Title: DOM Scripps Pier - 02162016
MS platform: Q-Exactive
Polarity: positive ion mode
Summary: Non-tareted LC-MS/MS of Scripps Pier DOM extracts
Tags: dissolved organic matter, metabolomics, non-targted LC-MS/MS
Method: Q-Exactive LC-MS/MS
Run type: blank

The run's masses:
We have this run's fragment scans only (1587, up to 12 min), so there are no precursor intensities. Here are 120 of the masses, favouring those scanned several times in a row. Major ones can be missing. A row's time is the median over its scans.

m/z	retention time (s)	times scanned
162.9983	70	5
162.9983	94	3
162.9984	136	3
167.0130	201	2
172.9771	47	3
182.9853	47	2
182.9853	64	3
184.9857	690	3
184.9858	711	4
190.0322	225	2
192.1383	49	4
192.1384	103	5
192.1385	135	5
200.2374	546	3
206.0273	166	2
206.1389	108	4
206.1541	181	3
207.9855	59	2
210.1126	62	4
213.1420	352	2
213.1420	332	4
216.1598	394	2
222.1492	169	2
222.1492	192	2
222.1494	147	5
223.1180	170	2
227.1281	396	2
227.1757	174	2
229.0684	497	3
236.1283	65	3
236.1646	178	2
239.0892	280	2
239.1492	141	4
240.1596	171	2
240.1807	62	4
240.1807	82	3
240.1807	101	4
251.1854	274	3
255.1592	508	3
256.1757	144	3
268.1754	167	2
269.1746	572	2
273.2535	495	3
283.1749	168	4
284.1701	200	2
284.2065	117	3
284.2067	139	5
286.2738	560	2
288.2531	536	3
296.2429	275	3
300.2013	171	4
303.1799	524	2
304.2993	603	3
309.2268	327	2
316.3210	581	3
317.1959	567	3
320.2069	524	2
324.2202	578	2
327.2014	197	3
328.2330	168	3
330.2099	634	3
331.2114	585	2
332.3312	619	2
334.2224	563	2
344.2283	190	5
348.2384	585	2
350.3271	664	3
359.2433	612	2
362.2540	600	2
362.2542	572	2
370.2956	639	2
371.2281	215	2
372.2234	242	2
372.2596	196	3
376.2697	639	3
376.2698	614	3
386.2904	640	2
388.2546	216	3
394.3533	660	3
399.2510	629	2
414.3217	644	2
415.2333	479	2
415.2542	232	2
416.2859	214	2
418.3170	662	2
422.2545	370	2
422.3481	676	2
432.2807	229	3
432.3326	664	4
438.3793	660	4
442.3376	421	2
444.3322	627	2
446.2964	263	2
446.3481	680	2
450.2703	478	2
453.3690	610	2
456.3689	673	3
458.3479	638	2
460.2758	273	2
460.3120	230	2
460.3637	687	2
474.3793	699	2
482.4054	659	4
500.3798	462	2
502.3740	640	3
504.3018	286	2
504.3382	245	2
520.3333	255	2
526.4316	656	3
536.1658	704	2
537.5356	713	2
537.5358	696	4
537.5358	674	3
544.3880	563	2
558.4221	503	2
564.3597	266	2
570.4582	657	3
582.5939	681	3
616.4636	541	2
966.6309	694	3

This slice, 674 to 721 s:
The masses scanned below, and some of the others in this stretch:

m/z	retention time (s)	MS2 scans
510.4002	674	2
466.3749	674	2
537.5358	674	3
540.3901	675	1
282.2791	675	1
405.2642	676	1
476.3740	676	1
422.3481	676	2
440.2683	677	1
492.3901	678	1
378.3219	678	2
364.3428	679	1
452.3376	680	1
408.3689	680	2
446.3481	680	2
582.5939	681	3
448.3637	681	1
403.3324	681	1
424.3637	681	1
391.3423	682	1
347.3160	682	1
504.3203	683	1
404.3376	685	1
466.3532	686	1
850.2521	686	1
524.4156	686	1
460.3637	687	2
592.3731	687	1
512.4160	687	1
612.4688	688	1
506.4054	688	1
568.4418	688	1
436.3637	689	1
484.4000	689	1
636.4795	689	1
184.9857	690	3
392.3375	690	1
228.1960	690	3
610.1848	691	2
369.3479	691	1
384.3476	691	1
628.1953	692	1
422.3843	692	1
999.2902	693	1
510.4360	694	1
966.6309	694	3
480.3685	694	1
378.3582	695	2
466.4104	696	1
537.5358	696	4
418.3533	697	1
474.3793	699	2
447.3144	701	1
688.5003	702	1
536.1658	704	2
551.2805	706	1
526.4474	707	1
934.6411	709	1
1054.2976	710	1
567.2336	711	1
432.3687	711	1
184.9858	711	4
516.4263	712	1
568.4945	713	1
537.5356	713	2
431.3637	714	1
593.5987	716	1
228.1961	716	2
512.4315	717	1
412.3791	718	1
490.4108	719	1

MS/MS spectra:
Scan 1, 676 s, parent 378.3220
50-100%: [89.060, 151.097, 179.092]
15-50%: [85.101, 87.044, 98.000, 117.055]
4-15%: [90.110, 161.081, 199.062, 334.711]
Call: Composition C20H44NO5+; not identified further. Estimated probability 0.97.
Peaks:
85.101 C6H13+
87.044 C4H7O2+
117.055 C5H9O3+
151.097 C6H15O4+
161.081 C7H13O4+
179.092 C7H15O5+

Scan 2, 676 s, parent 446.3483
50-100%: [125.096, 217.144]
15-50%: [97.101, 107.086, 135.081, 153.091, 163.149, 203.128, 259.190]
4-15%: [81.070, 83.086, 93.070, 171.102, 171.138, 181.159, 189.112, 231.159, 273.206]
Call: Likely formula C24H44O6 ([M+NH4]+, ion C24H48NO6+). Estimated probability 0.95. Class: Fatty Acyls.
Peaks:
81.070 C6H9+
83.086 C6H11+
93.070 C7H9+
97.101 C7H13+
107.086 C8H11+
125.096 C8H13O+
135.081 C9H11O+
153.091 C9H13O2+
163.149 C12H19+
171.102 C9H15O3+
171.138 C10H19O2+
181.159 C12H21O+
189.112 C9H17O4+
203.128 C10H19O4+
217.144 C11H21O4+
231.159 C12H23O4+
259.190 C14H27O4+
273.206 C15H29O4+
Ranked candidates for C24H44O6 [M+NH4]+:
O=C(O)CCCCCCCCCCCCCOC(=O)CCCCCCCCC(=O)O (in silico): 0.12
not listed: 0.88

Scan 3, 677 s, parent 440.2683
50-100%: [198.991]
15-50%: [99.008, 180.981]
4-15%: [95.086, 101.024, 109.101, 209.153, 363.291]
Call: [M+NH4]+ of C20H38O7S; best candidate, uncertain: Docusate, CCCCC(CC)COC(=O)CC(C(=O)OCC(CC)CCCC)S(=O)(=O)O. Estimated probability 0.64. Class: Fatty Acyls.
Peaks:
95.086 C7H11+
99.008 C4H3O3+
101.024 C4H5O3+
109.101 C8H13+
180.981 C4H5O6S+
198.991 C4H7O7S+
209.153 C13H21O2+
Ranked candidates for C20H38O7S [M+NH4]+:
Docusate, CCCCC(CC)COC(=O)CC(C(=O)OCC(CC)CCCC)S(=O)(=O)O: 0.64
1,4-di(octan-3-yloxy)-1,4-dioxobutane-2-sulfonic acid, CCCCCC(CC)OC(=O)CC(C(=O)OC(CC)CCCCC)S(=O)(=O)O: 0.04
1,4-dioctoxy-1,4-dioxobutane-2-sulfonic acid, CCCCCCCCOC(=O)CC(C(=O)OCCCCCCCC)S(=O)(=O)O: 0.03
not listed: 0.29

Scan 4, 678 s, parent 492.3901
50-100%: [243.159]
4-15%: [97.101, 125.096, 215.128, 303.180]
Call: Ion formula probably C26H54NO7+. Another ion of the same compound would help confirm this. Estimated probability 0.87.
Peaks:
97.101 C7H13+
125.096 C8H13O+
215.128 C11H19O4+
243.159 C13H23O4+

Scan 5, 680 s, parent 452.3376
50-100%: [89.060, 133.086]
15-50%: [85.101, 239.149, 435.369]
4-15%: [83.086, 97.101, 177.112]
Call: Likely formula C26H42O5 ([M+NH4]+, ion C26H46NO5+). A better scan would help confirm this. Estimated probability 0.81.
Peaks:
83.086 C6H11+
85.101 C6H13+
97.101 C7H13+

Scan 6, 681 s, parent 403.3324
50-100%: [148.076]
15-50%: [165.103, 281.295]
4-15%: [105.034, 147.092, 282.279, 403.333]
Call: Likely formula C25H42N2O2 ([M+H]+, ion C25H43N2O2+). Estimated probability 0.99. Class: Benzene and substituted derivatives.
Peaks:
105.034 C7H5O+
147.092 C9H11N2+
148.076 C9H10NO+
165.103 C9H13N2O+
281.295 C18H37N2+
282.279 C18H36NO+
403.333 precursor

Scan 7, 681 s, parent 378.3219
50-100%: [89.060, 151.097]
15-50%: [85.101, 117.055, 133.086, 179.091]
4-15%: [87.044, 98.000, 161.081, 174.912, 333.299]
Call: Likely formula C20H40O5 ([M+NH4]+, ion C20H44NO5+). Estimated probability 0.95.
Peaks:
85.101 C6H13+
87.044 C4H7O2+
117.055 C5H9O3+
151.097 C6H15O4+
161.081 C7H13O4+
179.091 C7H15O5+
Ranked candidates for C20H40O5 [M+NH4]+:
CCCCCCCCCCCCCOCCOCCOCCOC=O (in silico): 0.18
not listed: 0.82

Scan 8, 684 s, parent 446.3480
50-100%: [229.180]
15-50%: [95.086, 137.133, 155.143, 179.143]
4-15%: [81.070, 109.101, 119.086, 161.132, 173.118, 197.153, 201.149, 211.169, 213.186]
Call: Likely formula C24H44O6 ([M+NH4]+, ion C24H48NO6+). Estimated probability 0.96.
Peaks:
81.070 C6H9+
95.086 C7H11+
109.101 C8H13+
119.086 C9H11+
137.133 C10H17+
155.143 C10H19O+
161.132 C12H17+
173.118 C9H17O3+
179.143 C12H19O+
197.153 C12H21O2+
201.149 C11H21O3+
211.169 C13H23O2+
213.186 C13H25O2+
229.180 C13H25O3+

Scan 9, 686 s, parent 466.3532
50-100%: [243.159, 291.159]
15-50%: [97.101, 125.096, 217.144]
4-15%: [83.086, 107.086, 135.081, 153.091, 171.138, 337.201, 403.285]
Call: Likely formula C27H44O5 ([M+NH4]+, ion C27H48NO5+). Estimated probability 0.99.
Peaks:
83.086 C6H11+
97.101 C7H13+
107.086 C8H11+
125.096 C8H13O+
135.081 C9H11O+
153.091 C9H13O2+
171.138 C10H19O2+
217.144 C11H21O4+
243.159 C13H23O4+
337.201 C19H29O5+
403.285 C25H39O4+
Ranked candidates for C27H44O5 [M+NH4]+:
CCOC(=O)CCCCCCCC(=O)OCCOc1ccc(C(C)(C)CC(C)(C)C)cc1 (in silico): 0.10
not listed: 0.90

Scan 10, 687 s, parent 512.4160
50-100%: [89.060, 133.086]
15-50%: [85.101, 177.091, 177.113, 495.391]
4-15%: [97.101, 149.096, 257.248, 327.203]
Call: Level 3: related to the [M+NH4]+ ion of Polidocanol, CCCCCCCCCCCCOCCOCCOCCOCCOCCOCCOCCOCCOCCO, with -C4H8O2 (-88.0524 Da). Ion C26H58NO8+, neutral C26H54O8. Treat the relationship as a lead only.
Peaks:
85.101 C6H13+
89.060 C4H9O2+
97.101 C7H13+
133.086 C6H13O3+
177.113 C8H17O4+
257.248 C16H33O2+
327.203 C14H31O8+
495.391 C26H55O8+ (loss of NH3)

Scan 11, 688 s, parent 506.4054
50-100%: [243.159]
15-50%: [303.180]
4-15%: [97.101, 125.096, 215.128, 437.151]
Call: Ion formula probably C27H56NO7+. Another ion of the same compound would help confirm this. Estimated probability 0.80.
Peaks:
97.101 C7H13+
125.096 C8H13O+
215.128 C11H19O4+
243.159 C13H23O4+

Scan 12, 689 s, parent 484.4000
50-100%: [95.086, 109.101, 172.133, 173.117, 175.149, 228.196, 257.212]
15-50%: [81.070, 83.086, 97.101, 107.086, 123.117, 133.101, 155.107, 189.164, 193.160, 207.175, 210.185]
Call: Ion formula probably C28H54NO5+. Estimated probability 0.79.
Peaks:
81.070 C6H9+
83.086 C6H11+
95.086 C7H11+
97.101 C7H13+
107.086 C8H11+
109.101 C8H13+
123.117 C9H15+
133.101 C10H13+
155.107 C9H15O2+
172.133 C9H18NO2+
173.117 C9H17O3+
175.149 C13H19+
189.164 C14H21+
193.160 C13H21O+
207.175 C14H23O+
210.185 C13H24NO+
228.196 C13H26NO2+
257.212 C15H29O3+

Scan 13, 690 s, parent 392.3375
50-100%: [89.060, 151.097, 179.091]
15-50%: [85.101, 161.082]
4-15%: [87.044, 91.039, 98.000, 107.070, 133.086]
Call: Ion formula probably C21H46NO5+. Estimated probability 0.81.
Peaks:
85.101 C6H13+
87.044 C4H7O2+
91.039 C3H7O3+
107.070 C4H11O3+
151.097 C6H15O4+
161.082 C7H13O4+
179.091 C7H15O5+

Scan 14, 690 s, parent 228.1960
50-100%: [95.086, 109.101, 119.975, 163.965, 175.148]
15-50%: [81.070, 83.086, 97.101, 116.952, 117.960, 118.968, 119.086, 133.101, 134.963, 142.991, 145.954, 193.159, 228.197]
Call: Composition C13H26NO2+; not identified further. Estimated probability 0.99.
Peaks:
81.070 C6H9+
83.086 C6H11+
95.086 C7H11+
97.101 C7H13+
109.101 C8H13+
119.086 C9H11+
133.101 C10H13+
175.148 C13H19+ (loss of 2 H2O + NH3)
193.159 C13H21O+ (loss of H2O + NH3)
228.197 precursor

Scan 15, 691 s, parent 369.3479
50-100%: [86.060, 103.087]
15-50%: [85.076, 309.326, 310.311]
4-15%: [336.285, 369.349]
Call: Likely formula C22H44N2O2 ([M+H]+, ion C22H45N2O2+). Estimated probability 0.98.
Peaks:
85.076 C4H9N2+
86.060 C4H8NO+
103.087 C4H11N2O+
309.326 C20H41N2+ (loss of C2H4O2)
310.311 C20H40NO+ (loss of C2H5NO)
369.349 precursor
Ranked candidates for C22H44N2O2 [M+H]+:
CCCCCCCCCCCCCCCCCC(=O)NCCNC(C)=O (in silico): 0.17
not listed: 0.83

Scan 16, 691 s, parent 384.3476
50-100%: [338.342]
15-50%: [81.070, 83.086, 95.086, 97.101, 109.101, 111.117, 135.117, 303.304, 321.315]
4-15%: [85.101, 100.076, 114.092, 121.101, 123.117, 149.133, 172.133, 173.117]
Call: Likely formula C23H45NO3 ([M+H]+, ion C23H46NO3+). Estimated probability 0.92.
Peaks:
81.070 C6H9+
83.086 C6H11+
85.101 C6H13+
95.086 C7H11+
97.101 C7H13+
100.076 C5H10NO+
109.101 C8H13+
111.117 C8H15+
114.092 C6H12NO+
121.101 C9H13+
123.117 C9H15+
135.117 C10H15+
149.133 C11H17+
172.133 C9H18NO2+
173.117 C9H17O3+
303.304 C22H39+
321.315 C22H41O+ (loss of CH5NO2)
338.342 C22H44NO+ (loss of CH2O2)

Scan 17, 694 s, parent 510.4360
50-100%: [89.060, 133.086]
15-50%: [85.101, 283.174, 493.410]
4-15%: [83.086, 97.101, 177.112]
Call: Likely formula C27H56O7 ([M+NH4]+, ion C27H60NO7+). Estimated probability 0.97. Class: Organooxygen compounds.
Peaks:
83.086 C6H11+
85.101 C6H13+
97.101 C7H13+
493.410 C27H57O7+ (loss of NH3)
Ranked candidates for C27H56O7 [M+NH4]+:
CCCCCCCCCCCCCCCOCCOCCOCCOCCOCCOCCO: 0.50
not listed: 0.50

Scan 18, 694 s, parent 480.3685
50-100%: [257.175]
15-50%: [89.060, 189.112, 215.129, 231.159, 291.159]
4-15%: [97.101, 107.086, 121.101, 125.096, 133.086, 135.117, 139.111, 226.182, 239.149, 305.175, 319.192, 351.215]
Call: Ion formula probably C28H50NO5+. Estimated probability 0.79.
Peaks:
97.101 C7H13+
107.086 C8H11+
121.101 C9H13+
125.096 C8H13O+
135.117 C10H15+
139.111 C9H15O+
189.112 C9H17O4+
231.159 C12H23O4+
257.175 C14H25O4+

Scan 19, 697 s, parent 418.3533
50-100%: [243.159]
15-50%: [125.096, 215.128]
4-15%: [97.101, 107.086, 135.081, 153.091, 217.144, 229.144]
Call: By mass alone: 135.081 C9H11O+, 125.096 C8H13O+, 97.101 C7H13+. Formula candidates: C23H48NO5+ 0.45.

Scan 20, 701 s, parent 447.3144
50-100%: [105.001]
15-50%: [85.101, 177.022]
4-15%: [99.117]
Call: Likely formula C24H46O5S ([M+H]+, ion C24H47O5S+). Estimated probability 0.98.
Peaks:
85.101 C6H13+
99.117 C7H15+
105.001 C3H5O2S+
177.022 C6H9O4S+

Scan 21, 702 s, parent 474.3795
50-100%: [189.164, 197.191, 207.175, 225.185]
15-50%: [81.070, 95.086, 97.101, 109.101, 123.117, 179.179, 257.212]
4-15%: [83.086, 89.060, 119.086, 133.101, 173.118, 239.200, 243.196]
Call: Composition C26H52NO6+; not identified further. Estimated probability 0.99.
Peaks:
81.070 C6H9+
83.086 C6H11+
95.086 C7H11+
97.101 C7H13+
109.101 C8H13+
119.086 C9H11+
123.117 C9H15+
133.101 C10H13+
173.118 C9H17O3+
179.179 C13H23+
189.164 C14H21+
197.191 C13H25O+
207.175 C14H23O+
225.185 C14H25O2+
239.200 C15H27O2+
243.196 C14H27O3+
257.212 C15H29O3+

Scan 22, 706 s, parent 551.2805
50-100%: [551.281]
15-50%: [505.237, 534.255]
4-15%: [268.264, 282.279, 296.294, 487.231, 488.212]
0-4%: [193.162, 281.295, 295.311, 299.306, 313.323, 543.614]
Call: Precursor loses NH3 to 534.255, C2H6O to 505.237.

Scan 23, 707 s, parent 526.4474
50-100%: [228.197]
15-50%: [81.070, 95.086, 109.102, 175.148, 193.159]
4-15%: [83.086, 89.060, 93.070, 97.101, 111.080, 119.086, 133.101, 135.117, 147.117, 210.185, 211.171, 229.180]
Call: The ion is best explained as C31H60NO5+.
Peaks:
81.070 C6H9+
83.086 C6H11+
93.070 C7H9+
95.086 C7H11+
97.101 C7H13+
109.102 C8H13+
111.080 C7H11O+
119.086 C9H11+
133.101 C10H13+
135.117 C10H15+
147.117 C11H15+
175.148 C13H19+
193.159 C13H21O+
210.185 C13H24NO+
211.171 C13H23O2+
228.197 C13H26NO2+
229.180 C13H25O3+

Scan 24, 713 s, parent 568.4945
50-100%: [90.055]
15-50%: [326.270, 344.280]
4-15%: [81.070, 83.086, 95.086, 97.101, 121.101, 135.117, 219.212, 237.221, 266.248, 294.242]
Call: Composition C34H66NO5+; not identified further. Estimated probability 1.00. Class: Carboxylic acids and derivatives.
Peaks:
81.070 C6H9+
83.086 C6H11+
90.055 C3H8NO2+
95.086 C7H11+
97.101 C7H13+
121.101 C9H13+
135.117 C10H15+
219.212 C16H27+
237.221 C16H29O+
266.248 C17H32NO+
294.242 C18H32NO2+
326.270 C19H36NO3+
344.280 C19H38NO4+

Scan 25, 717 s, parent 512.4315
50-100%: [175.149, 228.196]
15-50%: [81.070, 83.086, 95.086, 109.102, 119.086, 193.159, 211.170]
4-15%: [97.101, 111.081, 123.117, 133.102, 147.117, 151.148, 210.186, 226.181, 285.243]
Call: Ion formula probably C30H58NO5+. Estimated probability 0.88.
Peaks:
81.070 C6H9+
83.086 C6H11+
95.086 C7H11+
97.101 C7H13+
109.102 C8H13+
111.081 C7H11O+
119.086 C9H11+
123.117 C9H15+
133.102 C10H13+
147.117 C11H15+
151.148 C11H19+
175.149 C13H19+
193.159 C13H21O+
210.186 C13H24NO+
211.170 C13H23O2+
226.181 C13H24NO2+
228.196 C13H26NO2+
285.243 C17H33O3+

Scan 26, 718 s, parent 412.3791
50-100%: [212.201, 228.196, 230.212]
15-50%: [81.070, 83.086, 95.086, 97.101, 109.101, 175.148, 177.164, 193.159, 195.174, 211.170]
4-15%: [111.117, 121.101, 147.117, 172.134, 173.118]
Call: Best formula C25H49NO3 as [M+H]+; not identified further.
Peaks:
81.070 C6H9+
83.086 C6H11+
95.086 C7H11+
97.101 C7H13+
109.101 C8H13+
111.117 C8H15+
121.101 C9H13+
147.117 C11H15+
172.134 C9H18NO2+
173.118 C9H17O3+
175.148 C13H19+
177.164 C13H21+
193.159 C13H21O+
195.174 C13H23O+
211.170 C13H23O2+
212.201 C13H26NO+
228.196 C13H26NO2+
230.212 C13H28NO2+

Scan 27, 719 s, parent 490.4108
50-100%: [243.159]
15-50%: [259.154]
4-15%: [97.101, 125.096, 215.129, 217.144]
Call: Best formula C27H52O6 as [M+NH4]+; not identified further.
Peaks:
97.101 C7H13+
125.096 C8H13O+
215.129 C11H19O4+
217.144 C11H21O4+
243.159 C13H23O4+
259.154 C13H23O5+

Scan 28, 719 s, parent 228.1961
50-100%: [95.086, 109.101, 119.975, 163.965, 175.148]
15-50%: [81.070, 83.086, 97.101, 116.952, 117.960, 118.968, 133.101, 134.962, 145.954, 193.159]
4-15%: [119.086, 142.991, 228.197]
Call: Composition C13H26NO2+; not identified further. Estimated probability 0.99.
Peaks:
81.070 C6H9+
83.086 C6H11+
95.086 C7H11+
97.101 C7H13+
109.101 C8H13+
119.086 C9H11+
133.101 C10H13+
175.148 C13H19+ (loss of 2 H2O + NH3)
193.159 C13H21O+ (loss of H2O + NH3)
228.197 precursor

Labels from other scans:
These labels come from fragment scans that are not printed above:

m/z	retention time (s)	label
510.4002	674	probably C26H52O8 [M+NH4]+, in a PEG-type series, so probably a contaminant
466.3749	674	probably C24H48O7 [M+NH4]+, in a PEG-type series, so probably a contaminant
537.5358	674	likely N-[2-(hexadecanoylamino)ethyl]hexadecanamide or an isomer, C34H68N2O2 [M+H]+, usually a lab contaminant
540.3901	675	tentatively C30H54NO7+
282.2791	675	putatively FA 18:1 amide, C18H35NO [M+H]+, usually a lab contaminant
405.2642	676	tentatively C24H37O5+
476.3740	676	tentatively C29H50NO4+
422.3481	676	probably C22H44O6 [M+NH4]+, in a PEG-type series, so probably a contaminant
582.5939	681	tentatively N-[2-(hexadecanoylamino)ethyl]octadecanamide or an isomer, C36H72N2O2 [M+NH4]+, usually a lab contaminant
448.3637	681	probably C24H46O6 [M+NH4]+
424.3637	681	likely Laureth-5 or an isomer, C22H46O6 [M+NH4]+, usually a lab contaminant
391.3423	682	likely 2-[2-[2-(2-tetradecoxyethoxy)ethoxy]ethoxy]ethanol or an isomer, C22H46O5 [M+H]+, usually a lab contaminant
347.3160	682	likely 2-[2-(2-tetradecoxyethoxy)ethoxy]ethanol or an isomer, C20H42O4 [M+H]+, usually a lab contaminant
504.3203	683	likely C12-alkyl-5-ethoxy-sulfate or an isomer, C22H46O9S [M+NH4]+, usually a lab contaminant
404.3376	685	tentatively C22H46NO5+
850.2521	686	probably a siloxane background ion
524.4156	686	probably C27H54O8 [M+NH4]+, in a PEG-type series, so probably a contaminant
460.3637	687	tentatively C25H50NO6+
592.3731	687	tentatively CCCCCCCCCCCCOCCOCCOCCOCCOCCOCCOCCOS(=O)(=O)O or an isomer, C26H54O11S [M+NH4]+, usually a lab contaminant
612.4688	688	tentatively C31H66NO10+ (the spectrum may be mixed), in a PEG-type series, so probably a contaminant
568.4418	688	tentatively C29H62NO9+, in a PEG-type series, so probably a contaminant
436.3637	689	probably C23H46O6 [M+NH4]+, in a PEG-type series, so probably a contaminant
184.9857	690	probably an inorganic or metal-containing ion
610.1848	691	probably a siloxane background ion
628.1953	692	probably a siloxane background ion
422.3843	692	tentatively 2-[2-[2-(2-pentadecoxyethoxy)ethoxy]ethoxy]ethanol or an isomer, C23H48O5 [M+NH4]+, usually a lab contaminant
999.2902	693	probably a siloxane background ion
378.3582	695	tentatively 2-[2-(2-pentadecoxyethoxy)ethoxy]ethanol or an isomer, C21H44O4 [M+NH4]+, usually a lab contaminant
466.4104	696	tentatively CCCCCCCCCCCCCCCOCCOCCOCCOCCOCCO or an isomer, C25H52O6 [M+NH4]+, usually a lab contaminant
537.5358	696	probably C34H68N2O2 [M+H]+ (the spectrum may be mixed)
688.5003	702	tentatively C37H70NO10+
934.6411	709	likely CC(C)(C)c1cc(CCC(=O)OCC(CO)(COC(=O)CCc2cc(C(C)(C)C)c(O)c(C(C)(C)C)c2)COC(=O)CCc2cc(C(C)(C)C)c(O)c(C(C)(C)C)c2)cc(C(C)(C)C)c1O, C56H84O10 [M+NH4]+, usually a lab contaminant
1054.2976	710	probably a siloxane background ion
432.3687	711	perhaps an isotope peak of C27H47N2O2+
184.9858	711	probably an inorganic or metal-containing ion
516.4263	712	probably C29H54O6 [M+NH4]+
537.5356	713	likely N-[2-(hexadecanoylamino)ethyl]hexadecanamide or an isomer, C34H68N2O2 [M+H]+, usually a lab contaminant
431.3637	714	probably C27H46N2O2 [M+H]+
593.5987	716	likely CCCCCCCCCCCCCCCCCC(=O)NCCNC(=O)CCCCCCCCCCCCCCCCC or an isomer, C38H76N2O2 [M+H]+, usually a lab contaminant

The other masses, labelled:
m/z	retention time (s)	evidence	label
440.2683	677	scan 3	tentatively Docusate, C20H38O7S [M+NH4]+, usually a lab contaminant
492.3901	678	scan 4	tentatively C26H54NO7+
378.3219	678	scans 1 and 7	probably C20H40O5 [M+NH4]+, in a PEG-type series, so probably a contaminant
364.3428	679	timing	probably [M+NH4]+ of the molecule that gives 347.3160 (likely 2-[2-(2-tetradecoxyethoxy)ethoxy]ethanol or an isomer), usually a lab contaminant
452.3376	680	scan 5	probably C26H42O5 [M+NH4]+
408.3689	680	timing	probably [M+NH4]+ of the molecule that gives 391.3423 (C22H46O5), usually a lab contaminant
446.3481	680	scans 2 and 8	probably C24H44O6 [M+NH4]+
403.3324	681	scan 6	probably C25H42N2O2 [M+H]+
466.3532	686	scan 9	probably C27H44O5 [M+NH4]+
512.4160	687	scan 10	probably C26H54O8 [M+NH4]+, in a PEG-type series, so probably a contaminant
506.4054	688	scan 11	tentatively C27H56NO7+
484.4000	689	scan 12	tentatively C28H54NO5+
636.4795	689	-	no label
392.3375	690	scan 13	tentatively C21H46NO5+, in a PEG-type series, so probably a contaminant
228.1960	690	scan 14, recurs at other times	C13H26NO2+ (perhaps background, or a peak's tail)
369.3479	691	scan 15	probably C22H44N2O2 [M+H]+
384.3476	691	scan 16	probably C23H45NO3 [M+H]+
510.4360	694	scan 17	probably C27H56O7 [M+NH4]+
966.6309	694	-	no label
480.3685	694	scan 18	tentatively C28H50NO5+
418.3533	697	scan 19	no label
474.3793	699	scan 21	C26H52NO6+
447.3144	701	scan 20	probably C24H46O5S [M+H]+
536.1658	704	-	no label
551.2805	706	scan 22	no label
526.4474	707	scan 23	C31H60NO5+
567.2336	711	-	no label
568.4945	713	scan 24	C34H66NO5+
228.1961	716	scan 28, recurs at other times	C13H26NO2+ (perhaps background, or a peak's tail)
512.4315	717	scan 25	tentatively C30H58NO5+
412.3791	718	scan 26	probably C25H49NO3 [M+H]+
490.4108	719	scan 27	probably C27H52O6 [M+NH4]+

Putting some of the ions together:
- At 682 s, 2 masses probably come from one molecule, likely 2-[2-[2-(2-tetradecoxyethoxy)ethoxy]ethoxy]ethanol or an isomer (C22H46O5), usually a lab contaminant: 391.3423 [M+H]+ and 408.3689 [M+NH4]+.
- At 682 s, 2 masses probably come from one molecule, likely 2-[2-(2-tetradecoxyethoxy)ethoxy]ethanol or an isomer (C20H42O4), usually a lab contaminant: 347.3160 [M+H]+ and 364.3428 [M+NH4]+.